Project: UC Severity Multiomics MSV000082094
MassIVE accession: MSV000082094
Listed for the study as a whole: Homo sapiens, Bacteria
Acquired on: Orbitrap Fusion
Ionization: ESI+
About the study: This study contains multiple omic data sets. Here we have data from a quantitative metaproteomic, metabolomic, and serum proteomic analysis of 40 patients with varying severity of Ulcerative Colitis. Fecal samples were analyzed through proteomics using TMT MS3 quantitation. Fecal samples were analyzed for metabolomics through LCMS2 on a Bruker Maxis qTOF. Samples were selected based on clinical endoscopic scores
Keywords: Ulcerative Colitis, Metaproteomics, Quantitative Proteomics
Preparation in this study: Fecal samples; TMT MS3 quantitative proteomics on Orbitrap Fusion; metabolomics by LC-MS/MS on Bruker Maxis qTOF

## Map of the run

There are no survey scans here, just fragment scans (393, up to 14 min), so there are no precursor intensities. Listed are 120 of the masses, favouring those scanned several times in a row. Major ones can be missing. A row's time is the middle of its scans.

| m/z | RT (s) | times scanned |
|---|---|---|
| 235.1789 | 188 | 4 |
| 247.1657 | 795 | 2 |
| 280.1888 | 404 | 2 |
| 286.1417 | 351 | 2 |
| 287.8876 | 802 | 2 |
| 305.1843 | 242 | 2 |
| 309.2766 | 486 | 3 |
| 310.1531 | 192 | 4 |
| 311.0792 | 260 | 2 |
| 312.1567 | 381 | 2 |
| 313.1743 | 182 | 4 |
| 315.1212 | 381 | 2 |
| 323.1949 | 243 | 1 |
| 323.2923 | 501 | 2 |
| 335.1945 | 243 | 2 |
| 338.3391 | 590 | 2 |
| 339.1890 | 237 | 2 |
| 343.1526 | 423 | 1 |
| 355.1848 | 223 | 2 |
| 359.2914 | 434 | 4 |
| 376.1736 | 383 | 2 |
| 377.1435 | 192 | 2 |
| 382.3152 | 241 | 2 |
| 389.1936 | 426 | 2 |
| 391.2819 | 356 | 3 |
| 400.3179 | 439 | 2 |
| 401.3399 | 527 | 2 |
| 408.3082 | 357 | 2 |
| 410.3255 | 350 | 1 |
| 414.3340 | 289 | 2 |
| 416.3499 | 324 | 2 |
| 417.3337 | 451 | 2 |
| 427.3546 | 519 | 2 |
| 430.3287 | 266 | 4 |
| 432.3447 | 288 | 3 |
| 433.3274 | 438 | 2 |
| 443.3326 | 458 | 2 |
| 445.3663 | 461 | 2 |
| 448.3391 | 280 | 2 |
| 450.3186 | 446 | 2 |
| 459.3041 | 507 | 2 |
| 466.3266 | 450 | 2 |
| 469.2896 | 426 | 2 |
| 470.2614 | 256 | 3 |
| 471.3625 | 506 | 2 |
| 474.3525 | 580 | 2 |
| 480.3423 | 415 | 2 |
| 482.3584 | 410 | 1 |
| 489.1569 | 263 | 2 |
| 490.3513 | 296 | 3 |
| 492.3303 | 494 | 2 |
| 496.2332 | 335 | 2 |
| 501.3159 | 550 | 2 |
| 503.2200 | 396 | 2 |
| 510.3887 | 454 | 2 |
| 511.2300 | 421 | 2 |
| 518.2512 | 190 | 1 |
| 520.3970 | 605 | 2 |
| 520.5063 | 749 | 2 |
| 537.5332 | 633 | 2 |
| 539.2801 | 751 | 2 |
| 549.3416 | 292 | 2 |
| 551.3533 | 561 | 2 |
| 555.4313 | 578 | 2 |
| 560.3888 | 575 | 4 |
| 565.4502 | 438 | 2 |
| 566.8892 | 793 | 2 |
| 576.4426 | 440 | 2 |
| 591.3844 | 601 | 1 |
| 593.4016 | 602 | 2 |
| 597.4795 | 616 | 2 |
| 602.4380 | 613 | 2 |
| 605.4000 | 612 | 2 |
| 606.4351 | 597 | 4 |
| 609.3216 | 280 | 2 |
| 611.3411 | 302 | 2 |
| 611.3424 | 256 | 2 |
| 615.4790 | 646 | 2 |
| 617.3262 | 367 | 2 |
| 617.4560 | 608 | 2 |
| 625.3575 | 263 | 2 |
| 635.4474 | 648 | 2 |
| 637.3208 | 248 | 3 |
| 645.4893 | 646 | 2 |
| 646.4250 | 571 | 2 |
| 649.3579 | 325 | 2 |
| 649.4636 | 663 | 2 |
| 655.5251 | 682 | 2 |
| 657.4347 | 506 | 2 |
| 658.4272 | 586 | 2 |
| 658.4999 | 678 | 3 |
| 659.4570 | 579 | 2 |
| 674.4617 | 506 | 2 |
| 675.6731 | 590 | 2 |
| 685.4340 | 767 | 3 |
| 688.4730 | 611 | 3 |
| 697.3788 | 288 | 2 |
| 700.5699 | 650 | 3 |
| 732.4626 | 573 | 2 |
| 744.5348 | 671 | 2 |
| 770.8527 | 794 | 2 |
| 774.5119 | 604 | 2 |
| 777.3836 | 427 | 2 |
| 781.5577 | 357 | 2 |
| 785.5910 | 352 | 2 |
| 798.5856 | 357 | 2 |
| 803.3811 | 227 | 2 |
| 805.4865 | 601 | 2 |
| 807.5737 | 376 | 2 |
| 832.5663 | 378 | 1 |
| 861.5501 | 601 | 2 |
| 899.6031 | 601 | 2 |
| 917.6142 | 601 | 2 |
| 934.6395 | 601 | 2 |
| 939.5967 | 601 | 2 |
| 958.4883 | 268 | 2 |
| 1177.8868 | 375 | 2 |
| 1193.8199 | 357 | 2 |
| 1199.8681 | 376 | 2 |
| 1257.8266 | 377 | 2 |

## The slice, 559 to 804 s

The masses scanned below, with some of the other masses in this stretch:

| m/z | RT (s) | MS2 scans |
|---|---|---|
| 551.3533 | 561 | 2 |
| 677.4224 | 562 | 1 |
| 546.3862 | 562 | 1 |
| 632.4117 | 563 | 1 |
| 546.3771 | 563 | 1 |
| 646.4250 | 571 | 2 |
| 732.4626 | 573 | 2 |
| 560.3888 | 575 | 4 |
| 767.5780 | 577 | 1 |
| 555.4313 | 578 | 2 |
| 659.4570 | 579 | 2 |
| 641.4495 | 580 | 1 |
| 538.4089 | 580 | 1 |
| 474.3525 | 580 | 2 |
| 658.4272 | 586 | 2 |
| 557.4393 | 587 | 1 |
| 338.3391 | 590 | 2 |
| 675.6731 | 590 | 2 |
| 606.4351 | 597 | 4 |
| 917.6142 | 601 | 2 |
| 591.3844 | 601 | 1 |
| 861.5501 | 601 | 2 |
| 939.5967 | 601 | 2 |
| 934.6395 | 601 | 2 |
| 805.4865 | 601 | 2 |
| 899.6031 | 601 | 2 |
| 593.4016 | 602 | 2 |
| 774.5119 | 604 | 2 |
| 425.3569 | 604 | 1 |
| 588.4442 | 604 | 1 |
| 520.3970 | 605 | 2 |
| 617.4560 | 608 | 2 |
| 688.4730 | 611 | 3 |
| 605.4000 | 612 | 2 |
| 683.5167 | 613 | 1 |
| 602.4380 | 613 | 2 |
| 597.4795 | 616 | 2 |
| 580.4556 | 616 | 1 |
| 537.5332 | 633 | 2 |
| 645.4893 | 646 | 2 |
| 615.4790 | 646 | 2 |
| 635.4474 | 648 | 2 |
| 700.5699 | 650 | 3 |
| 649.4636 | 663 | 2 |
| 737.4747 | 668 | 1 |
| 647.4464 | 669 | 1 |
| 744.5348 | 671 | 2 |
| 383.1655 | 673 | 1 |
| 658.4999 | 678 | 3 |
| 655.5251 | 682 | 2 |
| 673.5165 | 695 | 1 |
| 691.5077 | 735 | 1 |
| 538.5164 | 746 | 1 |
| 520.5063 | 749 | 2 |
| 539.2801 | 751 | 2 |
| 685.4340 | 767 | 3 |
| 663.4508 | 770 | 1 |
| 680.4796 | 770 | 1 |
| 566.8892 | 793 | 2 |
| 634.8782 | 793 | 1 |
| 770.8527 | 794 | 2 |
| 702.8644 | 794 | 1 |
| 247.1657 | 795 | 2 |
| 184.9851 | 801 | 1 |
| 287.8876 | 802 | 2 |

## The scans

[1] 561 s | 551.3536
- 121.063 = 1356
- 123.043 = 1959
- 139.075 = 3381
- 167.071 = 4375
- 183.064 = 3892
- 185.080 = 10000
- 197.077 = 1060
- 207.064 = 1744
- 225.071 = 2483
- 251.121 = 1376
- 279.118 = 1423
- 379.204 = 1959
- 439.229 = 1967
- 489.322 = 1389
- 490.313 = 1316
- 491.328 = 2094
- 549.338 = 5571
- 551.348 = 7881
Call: Likely formula C29H52O8 ([M+Na]+, ion C29H52NaO8+). This scan alone may not settle the call. Estimated probability 0.79.
Assigned peaks: 551.348 C29H52NaO8+ precursor | 491.328 C27H48NaO6+ (loss of C2H4O2) | 439.229 C21H36NaO8+ | 379.204 C19H32NaO6+ | 197.077 C8H14NaO4+ | 185.080 C9H13O4+ | 167.071 C9H11O3+ | 139.075 C8H11O2+ | 123.043 C7H7O2+

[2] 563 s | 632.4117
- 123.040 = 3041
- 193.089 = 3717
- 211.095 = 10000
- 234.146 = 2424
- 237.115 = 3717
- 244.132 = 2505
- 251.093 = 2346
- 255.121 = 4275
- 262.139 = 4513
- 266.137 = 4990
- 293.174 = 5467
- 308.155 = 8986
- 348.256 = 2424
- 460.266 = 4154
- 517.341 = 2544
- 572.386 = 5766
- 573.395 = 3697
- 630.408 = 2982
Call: Formula: undetermined. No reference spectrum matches.

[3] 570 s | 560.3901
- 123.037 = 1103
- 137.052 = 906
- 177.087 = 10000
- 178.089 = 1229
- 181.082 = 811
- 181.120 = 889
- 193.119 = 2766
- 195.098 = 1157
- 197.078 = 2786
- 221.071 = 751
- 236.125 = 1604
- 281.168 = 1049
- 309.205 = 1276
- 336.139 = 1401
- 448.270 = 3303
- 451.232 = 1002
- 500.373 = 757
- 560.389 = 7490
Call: Likely formula C31H55NO6 ([M+Na]+, ion C31H55NNaO6+). This scan alone may not settle the call. Estimated probability 0.78.
Assigned peaks: 560.389 C31H55NNaO6+ precursor | 336.139 C15H23NNaO6+ | 195.098 C9H16NaO3+ | 193.119 C10H18NaO2+ | 181.082 C8H14NaO3+ | 177.087 C9H14NaO2+

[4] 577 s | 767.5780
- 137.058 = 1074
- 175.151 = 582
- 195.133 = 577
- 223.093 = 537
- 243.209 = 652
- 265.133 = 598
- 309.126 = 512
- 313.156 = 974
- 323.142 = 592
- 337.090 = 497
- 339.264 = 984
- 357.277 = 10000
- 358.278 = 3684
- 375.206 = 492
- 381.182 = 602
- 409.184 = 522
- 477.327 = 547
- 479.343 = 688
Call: The ion is C48H79O7+. Estimated probability 0.90. Likely class: Steroids and steroid derivatives.
Assigned peaks: 381.182 C27H25O2+ | 375.206 C29H27+ | 357.277 C24H37O2+ | 339.264 C24H35O+ | 323.142 C24H19O+ | 313.156 C23H21O+ | 309.126 C23H17O+ | 243.209 C18H27+ | 223.093 C12H15O4+ | 137.058 C8H9O2+

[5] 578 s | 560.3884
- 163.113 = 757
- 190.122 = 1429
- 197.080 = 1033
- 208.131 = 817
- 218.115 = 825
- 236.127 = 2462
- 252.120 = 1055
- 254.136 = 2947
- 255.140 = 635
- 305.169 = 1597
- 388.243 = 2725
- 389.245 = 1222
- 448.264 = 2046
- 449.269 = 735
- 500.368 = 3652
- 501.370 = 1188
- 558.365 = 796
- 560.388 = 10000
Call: Likely formula C31H55NO6 ([M+Na]+, ion C31H55NNaO6+). Estimated probability 0.84.
Assigned peaks: 560.388 C31H55NNaO6+ precursor | 500.368 C29H51NNaO4+ (loss of C2H4O2) | 448.264 C23H39NNaO6+ | 388.243 C21H35NNaO4+ | 305.169 C16H26NaO4+ | 197.080 C10H13O4+ | 190.122 C12H16NO+

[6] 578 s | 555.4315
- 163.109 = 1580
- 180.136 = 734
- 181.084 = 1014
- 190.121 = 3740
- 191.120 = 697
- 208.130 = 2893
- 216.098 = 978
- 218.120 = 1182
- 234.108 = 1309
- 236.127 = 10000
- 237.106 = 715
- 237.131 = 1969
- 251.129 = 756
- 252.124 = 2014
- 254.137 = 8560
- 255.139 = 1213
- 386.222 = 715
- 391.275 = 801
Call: Appears at about the same time as scan 3, and the two masses fit one molecule, C31H55NO6, as [M+Na]+ there and [M+NH4]+ here. So this ion is probably C31H59N2O6+.
Assigned peaks: 391.275 C19H39N2O6+ | 254.137 C13H20NO4+ | 252.124 C13H18NO4+ | 251.129 C14H19O4+ | 237.106 C8H17N2O6+ | 236.127 C13H18NO3+ | 190.121 C12H16NO+ | 181.084 C10H13O3+ | 180.136 C11H18NO+

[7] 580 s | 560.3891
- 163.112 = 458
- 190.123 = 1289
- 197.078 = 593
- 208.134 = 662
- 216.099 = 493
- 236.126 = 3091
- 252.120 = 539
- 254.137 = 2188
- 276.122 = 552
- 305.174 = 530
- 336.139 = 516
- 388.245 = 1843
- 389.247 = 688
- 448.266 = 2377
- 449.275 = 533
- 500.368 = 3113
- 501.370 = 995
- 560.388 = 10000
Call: Likely formula C31H55NO6 ([M+Na]+, ion C31H55NNaO6+). Estimated probability 0.83.
Assigned peaks: 560.388 C31H55NNaO6+ precursor | 500.368 C29H51NNaO4+ (loss of C2H4O2) | 448.266 C23H39NNaO6+ | 388.245 C21H35NNaO4+ | 336.139 C15H23NNaO6+ | 208.134 C12H18NO2+ | 197.078 C8H14NaO4+ | 190.123 C12H16NO+ | 163.112 C11H15O+

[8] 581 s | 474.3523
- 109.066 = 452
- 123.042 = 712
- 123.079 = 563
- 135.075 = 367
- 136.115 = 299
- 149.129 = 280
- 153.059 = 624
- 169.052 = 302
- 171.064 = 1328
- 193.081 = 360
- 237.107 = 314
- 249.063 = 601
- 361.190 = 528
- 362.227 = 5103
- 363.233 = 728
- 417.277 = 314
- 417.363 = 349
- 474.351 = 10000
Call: Best ion formula, uncertain: C29H48NO4+. This scan alone may not settle the call.

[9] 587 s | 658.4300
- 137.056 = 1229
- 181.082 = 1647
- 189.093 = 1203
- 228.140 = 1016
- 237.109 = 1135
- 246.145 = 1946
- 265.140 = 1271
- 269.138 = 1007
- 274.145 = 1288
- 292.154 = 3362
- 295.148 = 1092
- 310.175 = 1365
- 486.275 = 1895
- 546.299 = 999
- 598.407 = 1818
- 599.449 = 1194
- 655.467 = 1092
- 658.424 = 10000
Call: Neutral losses: C2H4O2 to 598.407. Formula: undetermined. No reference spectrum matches.

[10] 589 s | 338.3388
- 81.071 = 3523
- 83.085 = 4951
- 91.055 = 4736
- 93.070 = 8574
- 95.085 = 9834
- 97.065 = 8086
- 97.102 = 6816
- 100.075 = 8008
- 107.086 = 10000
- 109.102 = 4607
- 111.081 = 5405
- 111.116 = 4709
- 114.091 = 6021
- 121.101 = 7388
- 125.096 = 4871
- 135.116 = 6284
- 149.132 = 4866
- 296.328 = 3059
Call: [M+H]+ of C22H43NO. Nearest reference: FA 22:1 amide; the fit is partial. Compound class: fatty acid amide.
Assigned peaks: 149.132 C11H17+ | 135.116 C10H15+ | 125.096 C8H13O+ | 121.101 C9H13+ | 114.091 C6H12NO+ | 111.116 C8H15+ | 111.081 C7H11O+ | 109.102 C8H13+ | 107.086 C8H11+ | 100.075 C5H10NO+ | 97.102 C7H13+ | 97.065 C6H9O+ | 95.085 C7H11+ | 93.070 C7H9+ | 83.085 C6H11+

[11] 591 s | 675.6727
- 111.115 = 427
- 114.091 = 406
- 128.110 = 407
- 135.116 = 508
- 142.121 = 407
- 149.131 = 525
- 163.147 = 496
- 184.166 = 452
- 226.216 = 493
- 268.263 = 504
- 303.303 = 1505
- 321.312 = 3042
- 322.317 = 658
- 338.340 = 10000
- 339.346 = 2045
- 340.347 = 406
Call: Elutes with scan 10, and the two masses fit one molecule, C22H43NO, as [M+H]+ there and [2M+H]+ here. So this ion is probably C44H87N2O2+.
Assigned peaks: 338.340 C22H44NO+ | 321.312 C22H41O+ | 303.303 C22H39+ | 268.263 C17H34NO+ | 226.216 C14H28NO+ | 163.147 C12H19+ | 149.131 C11H17+ | 142.121 C8H16NO+ | 135.116 C10H15+ | 114.091 C6H12NO+ | 111.115 C8H15+

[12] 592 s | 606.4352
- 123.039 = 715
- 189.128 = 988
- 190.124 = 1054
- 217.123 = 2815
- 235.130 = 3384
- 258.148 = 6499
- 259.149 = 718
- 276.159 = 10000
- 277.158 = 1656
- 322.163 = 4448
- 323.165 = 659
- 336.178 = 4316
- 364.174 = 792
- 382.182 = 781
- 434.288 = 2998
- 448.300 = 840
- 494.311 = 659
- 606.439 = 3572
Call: Formula candidates: C35H60NO7+ 0.24. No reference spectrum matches.

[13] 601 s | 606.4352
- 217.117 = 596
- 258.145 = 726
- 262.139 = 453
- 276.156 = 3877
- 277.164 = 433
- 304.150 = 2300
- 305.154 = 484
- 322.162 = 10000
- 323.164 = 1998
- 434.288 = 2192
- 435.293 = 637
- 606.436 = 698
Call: Formula candidates: C35H60NO7+ 0.43. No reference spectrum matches.

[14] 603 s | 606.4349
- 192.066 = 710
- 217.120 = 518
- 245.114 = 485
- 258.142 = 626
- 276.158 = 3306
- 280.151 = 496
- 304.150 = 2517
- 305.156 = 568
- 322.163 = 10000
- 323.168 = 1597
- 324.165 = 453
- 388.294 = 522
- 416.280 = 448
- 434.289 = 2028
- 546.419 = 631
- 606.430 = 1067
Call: Formula candidates: C35H60NO7+ 0.41. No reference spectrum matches.

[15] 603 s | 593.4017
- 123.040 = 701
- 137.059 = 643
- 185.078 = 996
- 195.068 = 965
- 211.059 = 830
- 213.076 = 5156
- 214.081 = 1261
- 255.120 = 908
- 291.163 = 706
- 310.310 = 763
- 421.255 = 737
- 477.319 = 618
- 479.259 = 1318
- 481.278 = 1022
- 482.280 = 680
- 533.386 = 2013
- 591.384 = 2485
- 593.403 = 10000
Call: Likely formula C32H58O8 ([M+Na]+, ion C32H58NaO8+). This scan alone may not settle the call. Estimated probability 0.81.
Candidates for C32H58O8 [M+Na]+, with the chance of each: tris(2-ethylhexyl) 2-acetyloxypropane-1,2,3-tricarboxylate, CCCCC(CC)COC(=O)CC(CC(=O)OCC(CC)CCCC)(OC(C)=O)C(=O)OCC(CC)CCCC (0.46) | CC(=O)OC(CC(=O)OCCCCCC(C)C)(CC(=O)OCCCCCC(C)C)C(=O)OCCCCCC(C)C (0.05) | not listed (0.49)
Assigned peaks: 593.403 C32H58NaO8+ precursor | 533.386 C32H53O6+ | 481.278 C24H42NaO8+ | 479.259 C24H40NaO8+ | 477.319 C26H46NaO6+ | 421.255 C22H38NaO6+ | 213.076 C10H13O5+ | 137.059 C8H9O2+ | 123.040 C5H8NaO2+

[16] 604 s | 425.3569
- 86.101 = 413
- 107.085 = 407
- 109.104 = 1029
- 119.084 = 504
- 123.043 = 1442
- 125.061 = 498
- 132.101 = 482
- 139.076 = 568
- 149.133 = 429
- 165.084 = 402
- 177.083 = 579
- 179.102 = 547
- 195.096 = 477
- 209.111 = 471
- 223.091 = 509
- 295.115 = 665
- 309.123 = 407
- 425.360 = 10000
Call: Fragments with one fitting formula: 149.133 C11H17+, 125.061 C7H9O2+. Formula: undetermined. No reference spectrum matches.

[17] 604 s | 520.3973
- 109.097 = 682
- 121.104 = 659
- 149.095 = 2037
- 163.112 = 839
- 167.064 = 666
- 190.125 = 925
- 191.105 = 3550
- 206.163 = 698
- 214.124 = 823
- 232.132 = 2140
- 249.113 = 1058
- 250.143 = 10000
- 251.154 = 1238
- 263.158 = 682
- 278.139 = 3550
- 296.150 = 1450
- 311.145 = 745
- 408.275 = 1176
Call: Best ion formula, uncertain: C31H54NO5+. This scan alone may not settle the call. Estimated probability 0.76.
Assigned peaks: 408.275 C23H38NO5+ | 296.150 C15H22NO5+ | 278.139 C15H20NO4+ | 250.143 C14H20NO3+ | 249.113 C14H17O4+ | 232.132 C14H18NO2+ | 191.105 C12H15O2+ | 163.112 C11H15O+ | 149.095 C10H13O+

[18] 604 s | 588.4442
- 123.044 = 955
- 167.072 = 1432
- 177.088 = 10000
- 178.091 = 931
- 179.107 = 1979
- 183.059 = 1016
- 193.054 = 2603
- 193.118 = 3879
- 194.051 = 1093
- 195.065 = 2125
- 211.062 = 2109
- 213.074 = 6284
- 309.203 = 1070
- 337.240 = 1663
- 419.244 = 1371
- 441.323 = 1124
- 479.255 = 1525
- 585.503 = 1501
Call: Comes out with scan 15, and the two masses fit one molecule, C32H58O8, as [M+Na]+ there and [M+NH4]+ here. The ion is then C32H62NO8+.

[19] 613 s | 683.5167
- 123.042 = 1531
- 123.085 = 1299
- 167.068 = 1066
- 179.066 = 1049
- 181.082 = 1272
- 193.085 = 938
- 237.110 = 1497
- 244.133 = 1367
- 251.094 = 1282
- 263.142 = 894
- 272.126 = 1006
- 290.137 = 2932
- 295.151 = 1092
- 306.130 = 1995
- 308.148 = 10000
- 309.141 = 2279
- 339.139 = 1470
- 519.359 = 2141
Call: Formula candidates: C38H71N2O8+ 0.09. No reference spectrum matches.

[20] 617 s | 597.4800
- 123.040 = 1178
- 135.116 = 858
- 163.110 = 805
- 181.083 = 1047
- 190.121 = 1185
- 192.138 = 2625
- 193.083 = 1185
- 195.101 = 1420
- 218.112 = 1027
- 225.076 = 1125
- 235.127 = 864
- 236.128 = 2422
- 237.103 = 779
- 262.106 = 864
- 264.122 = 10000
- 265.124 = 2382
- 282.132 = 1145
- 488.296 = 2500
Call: Formula candidates: C34H65N2O6+ 0.12. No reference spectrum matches.

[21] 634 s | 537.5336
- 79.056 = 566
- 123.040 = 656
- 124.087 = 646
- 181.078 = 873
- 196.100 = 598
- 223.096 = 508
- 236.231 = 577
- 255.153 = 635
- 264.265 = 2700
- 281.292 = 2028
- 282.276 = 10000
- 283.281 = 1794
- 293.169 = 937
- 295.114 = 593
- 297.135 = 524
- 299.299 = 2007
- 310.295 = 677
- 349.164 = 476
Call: Best ion formula, uncertain: C34H69N2O2+. Estimated probability 0.59.
Candidates for C34H68N2O2 [M+H]+, with the chance of each: N-[2-(hexadecanoylamino)ethyl]hexadecanamide, CCCCCCCCCCCCCCCC(=O)NCCNC(=O)CCCCCCCCCCCCCCC (0.40) | not listed (0.60)
Assigned peaks: 282.276 C18H36NO+ | 281.292 C18H37N2+ | 264.265 C18H34N+

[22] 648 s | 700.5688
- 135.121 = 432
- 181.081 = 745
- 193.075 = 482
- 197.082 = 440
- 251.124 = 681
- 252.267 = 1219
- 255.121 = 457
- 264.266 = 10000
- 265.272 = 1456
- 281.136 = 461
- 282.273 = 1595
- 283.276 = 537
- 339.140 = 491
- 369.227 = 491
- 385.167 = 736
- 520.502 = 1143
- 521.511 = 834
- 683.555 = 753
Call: Fragments are those of a hexosylceramide. Mass fits HexCer 18:1;O2/16:0, C40H77NO8, as [M+H]+. Double-bond positions are not determined.
Assigned peaks: 521.511 C38H65+ | 520.502 C34H66NO2+ | 369.227 C20H33O6+ | 281.136 C15H21O5+ | 264.266 C18H34N+ | 255.121 C13H19O5+ | 252.267 C17H34N+

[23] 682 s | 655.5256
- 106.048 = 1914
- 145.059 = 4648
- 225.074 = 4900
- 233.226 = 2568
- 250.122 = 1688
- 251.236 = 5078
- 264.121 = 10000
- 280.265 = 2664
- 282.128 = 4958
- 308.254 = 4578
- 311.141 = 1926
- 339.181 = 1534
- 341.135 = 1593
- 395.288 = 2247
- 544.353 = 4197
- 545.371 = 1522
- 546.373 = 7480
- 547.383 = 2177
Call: Best ion formula, uncertain: C37H71N2O7+. Estimated probability 0.56.
Candidates for C37H70N2O7 [M+H]+, with the chance of each: CC(C)CCCCCCCCCCCC(=O)OC(CCCCCCCCCCCC(C)C)CC(=O)NCC(=O)NC(CO)C(=O)O (0.40) | not listed (0.60)
Assigned peaks: 395.288 C22H39N2O4+ | 308.254 C19H34NO2+ | 280.265 C18H34NO+ | 264.121 C14H18NO4+ | 251.236 C17H31O+ | 250.122 C17H16NO+ | 233.226 C17H29+ | 225.074 C11H13O5+ | 145.059 C5H9N2O3+ | 106.048 C3H8NO3+

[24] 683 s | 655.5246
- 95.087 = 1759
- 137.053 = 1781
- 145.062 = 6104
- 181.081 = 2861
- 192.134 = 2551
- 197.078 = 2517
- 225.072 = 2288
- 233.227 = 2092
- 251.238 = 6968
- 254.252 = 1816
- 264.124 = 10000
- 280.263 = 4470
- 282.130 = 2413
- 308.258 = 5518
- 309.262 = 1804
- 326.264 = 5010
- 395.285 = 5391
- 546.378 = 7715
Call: Best ion formula, uncertain: C37H71N2O7+. Estimated probability 0.60.
Candidates for C37H70N2O7 [M+H]+, with the chance of each: CC(C)CCCCCCCCCCCC(=O)OC(CCCCCCCCCCCC(C)C)CC(=O)NCC(=O)NC(CO)C(=O)O (0.40) | NAGlySer 15:0/17:0, CCCCCCCCCCCCCCC(=O)OC(CCCCCCCC)CCCCCCCC(=O)NCC(=O)NC(CO)C(=O)O (0.04) | not listed (0.56)
Assigned peaks: 308.258 C19H34NO2+ | 282.130 C14H20NO5+ | 280.263 C18H34NO+ | 264.124 C14H18NO4+ | 251.238 C17H31O+ | 233.227 C17H29+ | 225.072 C6H13N2O7+ | 197.078 C5H13N2O6+ | 181.081 C5H13N2O5+ | 145.062 C5H9N2O3+

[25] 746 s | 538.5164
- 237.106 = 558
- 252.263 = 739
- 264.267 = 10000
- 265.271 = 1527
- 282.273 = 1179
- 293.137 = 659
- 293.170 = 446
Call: Probably Cer 34:1;O2, C34H67NO3, as [M+H]+. Estimated probability 0.74.
Assigned peaks: 264.267 C18H34N+

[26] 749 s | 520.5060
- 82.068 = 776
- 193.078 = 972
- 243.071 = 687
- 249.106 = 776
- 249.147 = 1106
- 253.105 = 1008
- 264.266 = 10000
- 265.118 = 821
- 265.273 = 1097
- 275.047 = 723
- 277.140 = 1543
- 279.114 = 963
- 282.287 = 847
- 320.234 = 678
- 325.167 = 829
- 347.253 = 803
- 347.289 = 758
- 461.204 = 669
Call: Elutes with scan 25, and the two masses fit one molecule, C34H67NO3, as [M+H]+ there and [M+H-H2O]+ here. [M+H-H2O]+ of Cer 18:1;O2/16:0, C34H67NO3 (rule-based lipid annotation). Double-bond positions are not determined.
Assigned peaks: 264.266 C18H34N+

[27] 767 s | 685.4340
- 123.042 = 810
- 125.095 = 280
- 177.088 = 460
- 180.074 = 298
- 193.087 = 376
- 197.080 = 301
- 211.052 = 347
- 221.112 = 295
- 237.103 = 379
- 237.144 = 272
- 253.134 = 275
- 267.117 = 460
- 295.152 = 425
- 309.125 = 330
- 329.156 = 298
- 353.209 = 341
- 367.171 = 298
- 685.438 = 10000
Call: The ion is C42H63NaO4P+. Another ion of the same compound would help confirm this.

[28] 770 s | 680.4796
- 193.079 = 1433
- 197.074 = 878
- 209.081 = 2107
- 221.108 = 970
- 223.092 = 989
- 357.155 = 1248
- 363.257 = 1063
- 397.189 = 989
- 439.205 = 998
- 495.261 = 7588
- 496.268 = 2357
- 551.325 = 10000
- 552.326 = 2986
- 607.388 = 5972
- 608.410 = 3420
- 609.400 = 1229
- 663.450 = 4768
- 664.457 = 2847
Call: Best ion formula, uncertain: C42H67NO4P+. Another ion of the same compound would help confirm this. Estimated probability 0.69.
Assigned peaks: 663.450 C42H64O4P+ (loss of NH3) | 609.400 C38H58O4P+ (loss of C4H9N) | 607.388 C38H56O4P+ (loss of C4H11N) | 551.325 C34H48O4P+ | 495.261 C30H40O4P+ | 439.205 C26H32O4P+ | 397.189 C24H30O3P+

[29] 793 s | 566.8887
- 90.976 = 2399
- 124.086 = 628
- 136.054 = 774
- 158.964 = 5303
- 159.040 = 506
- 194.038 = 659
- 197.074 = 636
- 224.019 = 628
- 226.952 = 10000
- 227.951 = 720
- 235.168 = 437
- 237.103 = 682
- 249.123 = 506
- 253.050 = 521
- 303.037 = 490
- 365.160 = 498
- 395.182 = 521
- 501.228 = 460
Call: Reads as salt cluster ion. Estimated probability 0.80.

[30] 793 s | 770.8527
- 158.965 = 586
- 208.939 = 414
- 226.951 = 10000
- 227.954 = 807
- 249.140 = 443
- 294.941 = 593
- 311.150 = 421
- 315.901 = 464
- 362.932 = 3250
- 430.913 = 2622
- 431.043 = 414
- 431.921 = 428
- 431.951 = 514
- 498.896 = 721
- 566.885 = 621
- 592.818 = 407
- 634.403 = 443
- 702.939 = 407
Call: Reads as salt cluster ion. Estimated probability 0.90.

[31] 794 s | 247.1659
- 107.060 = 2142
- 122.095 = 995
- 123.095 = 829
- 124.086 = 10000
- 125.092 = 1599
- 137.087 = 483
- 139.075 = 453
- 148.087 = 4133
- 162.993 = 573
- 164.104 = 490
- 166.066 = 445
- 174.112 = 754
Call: Best ion formula, uncertain: C12H19N6+. Estimated probability 0.74.
Assigned peaks: 148.087 C8H10N3+ (loss of C4H9N3) | 124.086 C6H10N3+ | 122.095 C8H12N+ | 107.060 C6H7N2+

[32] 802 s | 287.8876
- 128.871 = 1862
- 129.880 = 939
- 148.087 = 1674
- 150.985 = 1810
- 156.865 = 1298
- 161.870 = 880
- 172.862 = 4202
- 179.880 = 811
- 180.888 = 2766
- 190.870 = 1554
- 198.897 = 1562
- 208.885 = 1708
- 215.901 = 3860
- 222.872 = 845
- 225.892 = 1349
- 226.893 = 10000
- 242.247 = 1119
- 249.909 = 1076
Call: Reads as inorganic or metal-containing ion. This scan alone may not settle the call. Estimated probability 0.78.

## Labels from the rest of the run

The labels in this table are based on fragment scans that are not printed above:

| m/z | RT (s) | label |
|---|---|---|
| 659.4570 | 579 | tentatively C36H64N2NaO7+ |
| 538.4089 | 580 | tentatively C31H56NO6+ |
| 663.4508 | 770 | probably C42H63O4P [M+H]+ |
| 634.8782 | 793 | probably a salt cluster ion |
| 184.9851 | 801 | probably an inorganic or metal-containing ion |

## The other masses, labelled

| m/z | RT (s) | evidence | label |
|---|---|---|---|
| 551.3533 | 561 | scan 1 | probably C29H52O8 [M+Na]+ |
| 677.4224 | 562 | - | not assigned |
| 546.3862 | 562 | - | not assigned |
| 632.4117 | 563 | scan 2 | not assigned |
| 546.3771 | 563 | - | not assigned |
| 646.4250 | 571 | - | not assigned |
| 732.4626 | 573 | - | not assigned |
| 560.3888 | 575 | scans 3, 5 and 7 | probably C31H55NO6 [M+Na]+ |
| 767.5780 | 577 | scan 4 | C48H79O7+ |
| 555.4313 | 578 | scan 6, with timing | probably [M+NH4]+ of the molecule that gives 560.3888 (C31H55NO6) |
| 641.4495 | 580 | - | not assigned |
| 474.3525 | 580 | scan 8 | tentatively C29H48NO4+ |
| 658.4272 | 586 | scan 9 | not assigned |
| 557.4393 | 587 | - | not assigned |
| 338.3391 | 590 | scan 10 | tentatively FA 22:1 amide or an isomer, C22H43NO [M+H]+, usually a lab contaminant |
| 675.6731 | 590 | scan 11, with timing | probably [2M+H]+ of the molecule that gives 338.3391 (tentatively FA 22:1 amide or an isomer), usually a lab contaminant |
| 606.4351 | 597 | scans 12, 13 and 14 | not assigned |
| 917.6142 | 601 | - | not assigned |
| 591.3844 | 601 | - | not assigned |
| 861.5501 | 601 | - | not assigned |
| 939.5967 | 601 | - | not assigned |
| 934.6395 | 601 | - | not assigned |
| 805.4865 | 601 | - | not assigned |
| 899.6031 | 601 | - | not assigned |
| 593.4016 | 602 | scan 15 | probably C32H58O8 [M+Na]+ |
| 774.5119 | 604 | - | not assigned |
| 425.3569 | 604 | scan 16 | not assigned |
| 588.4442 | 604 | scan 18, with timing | probably [M+NH4]+ of the molecule that gives 593.4016 (C32H58O8) |
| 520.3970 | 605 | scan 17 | tentatively C31H54NO5+ |
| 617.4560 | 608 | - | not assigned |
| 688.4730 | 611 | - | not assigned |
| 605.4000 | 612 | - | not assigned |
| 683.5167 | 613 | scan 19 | not assigned |
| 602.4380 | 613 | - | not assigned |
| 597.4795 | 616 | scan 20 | not assigned |
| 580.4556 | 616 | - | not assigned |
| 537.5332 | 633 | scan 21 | tentatively C34H69N2O2+ |
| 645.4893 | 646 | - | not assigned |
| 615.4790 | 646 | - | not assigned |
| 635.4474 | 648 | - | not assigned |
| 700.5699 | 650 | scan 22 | HexCer 18:1;O2/16:0, C40H77NO8 [M+H]+ |
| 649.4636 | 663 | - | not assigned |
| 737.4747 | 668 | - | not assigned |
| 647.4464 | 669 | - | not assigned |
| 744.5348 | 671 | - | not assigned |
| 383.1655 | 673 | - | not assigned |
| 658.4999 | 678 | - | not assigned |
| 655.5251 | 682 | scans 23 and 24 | tentatively C37H71N2O7+ |
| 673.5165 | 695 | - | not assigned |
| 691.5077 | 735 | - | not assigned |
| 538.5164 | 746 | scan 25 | likely Cer 34:1;O2, C34H67NO3 [M+H]+ |
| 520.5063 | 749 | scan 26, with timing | probably [M+H-H2O]+ of the molecule that gives 538.5164 (likely Cer 34:1;O2) |
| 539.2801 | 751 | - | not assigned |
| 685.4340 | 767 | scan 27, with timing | probably [M+Na]+ of the molecule that gives 663.4508 (C42H63O4P) |
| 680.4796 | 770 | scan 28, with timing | probably [M+NH4]+ of the molecule that gives 663.4508 (C42H63O4P) |
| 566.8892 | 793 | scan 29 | probably a salt cluster ion |
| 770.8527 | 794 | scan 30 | probably a salt cluster ion |
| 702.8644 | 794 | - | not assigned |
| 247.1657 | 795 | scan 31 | tentatively C12H19N6+ |
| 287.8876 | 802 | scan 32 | probably an inorganic or metal-containing ion |

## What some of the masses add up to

- At 575 s, 2 masses probably come from one molecule, C31H55NO6: 560.3888 [M+Na]+ and 555.4313 [M+NH4]+.
- At 590 s, 2 masses probably come from one molecule, tentatively FA 22:1 amide or an isomer (C22H43NO), usually a lab contaminant: 338.3391 [M+H]+ and 675.6731 [2M+H]+.
- At 602 s, 2 masses probably come from one molecule, C32H58O8: 593.4016 [M+Na]+ and 588.4442 [M+NH4]+.
- At 746 s, 2 masses probably come from one molecule, likely Cer 34:1;O2 (C34H67NO3): 538.5164 [M+H]+ and 520.5063 [M+H-H2O]+.
- At 770 s, 3 masses probably come from one molecule, C42H63O4P: 663.4508 [M+H]+, 685.4340 [M+Na]+ and 680.4796 [M+NH4]+.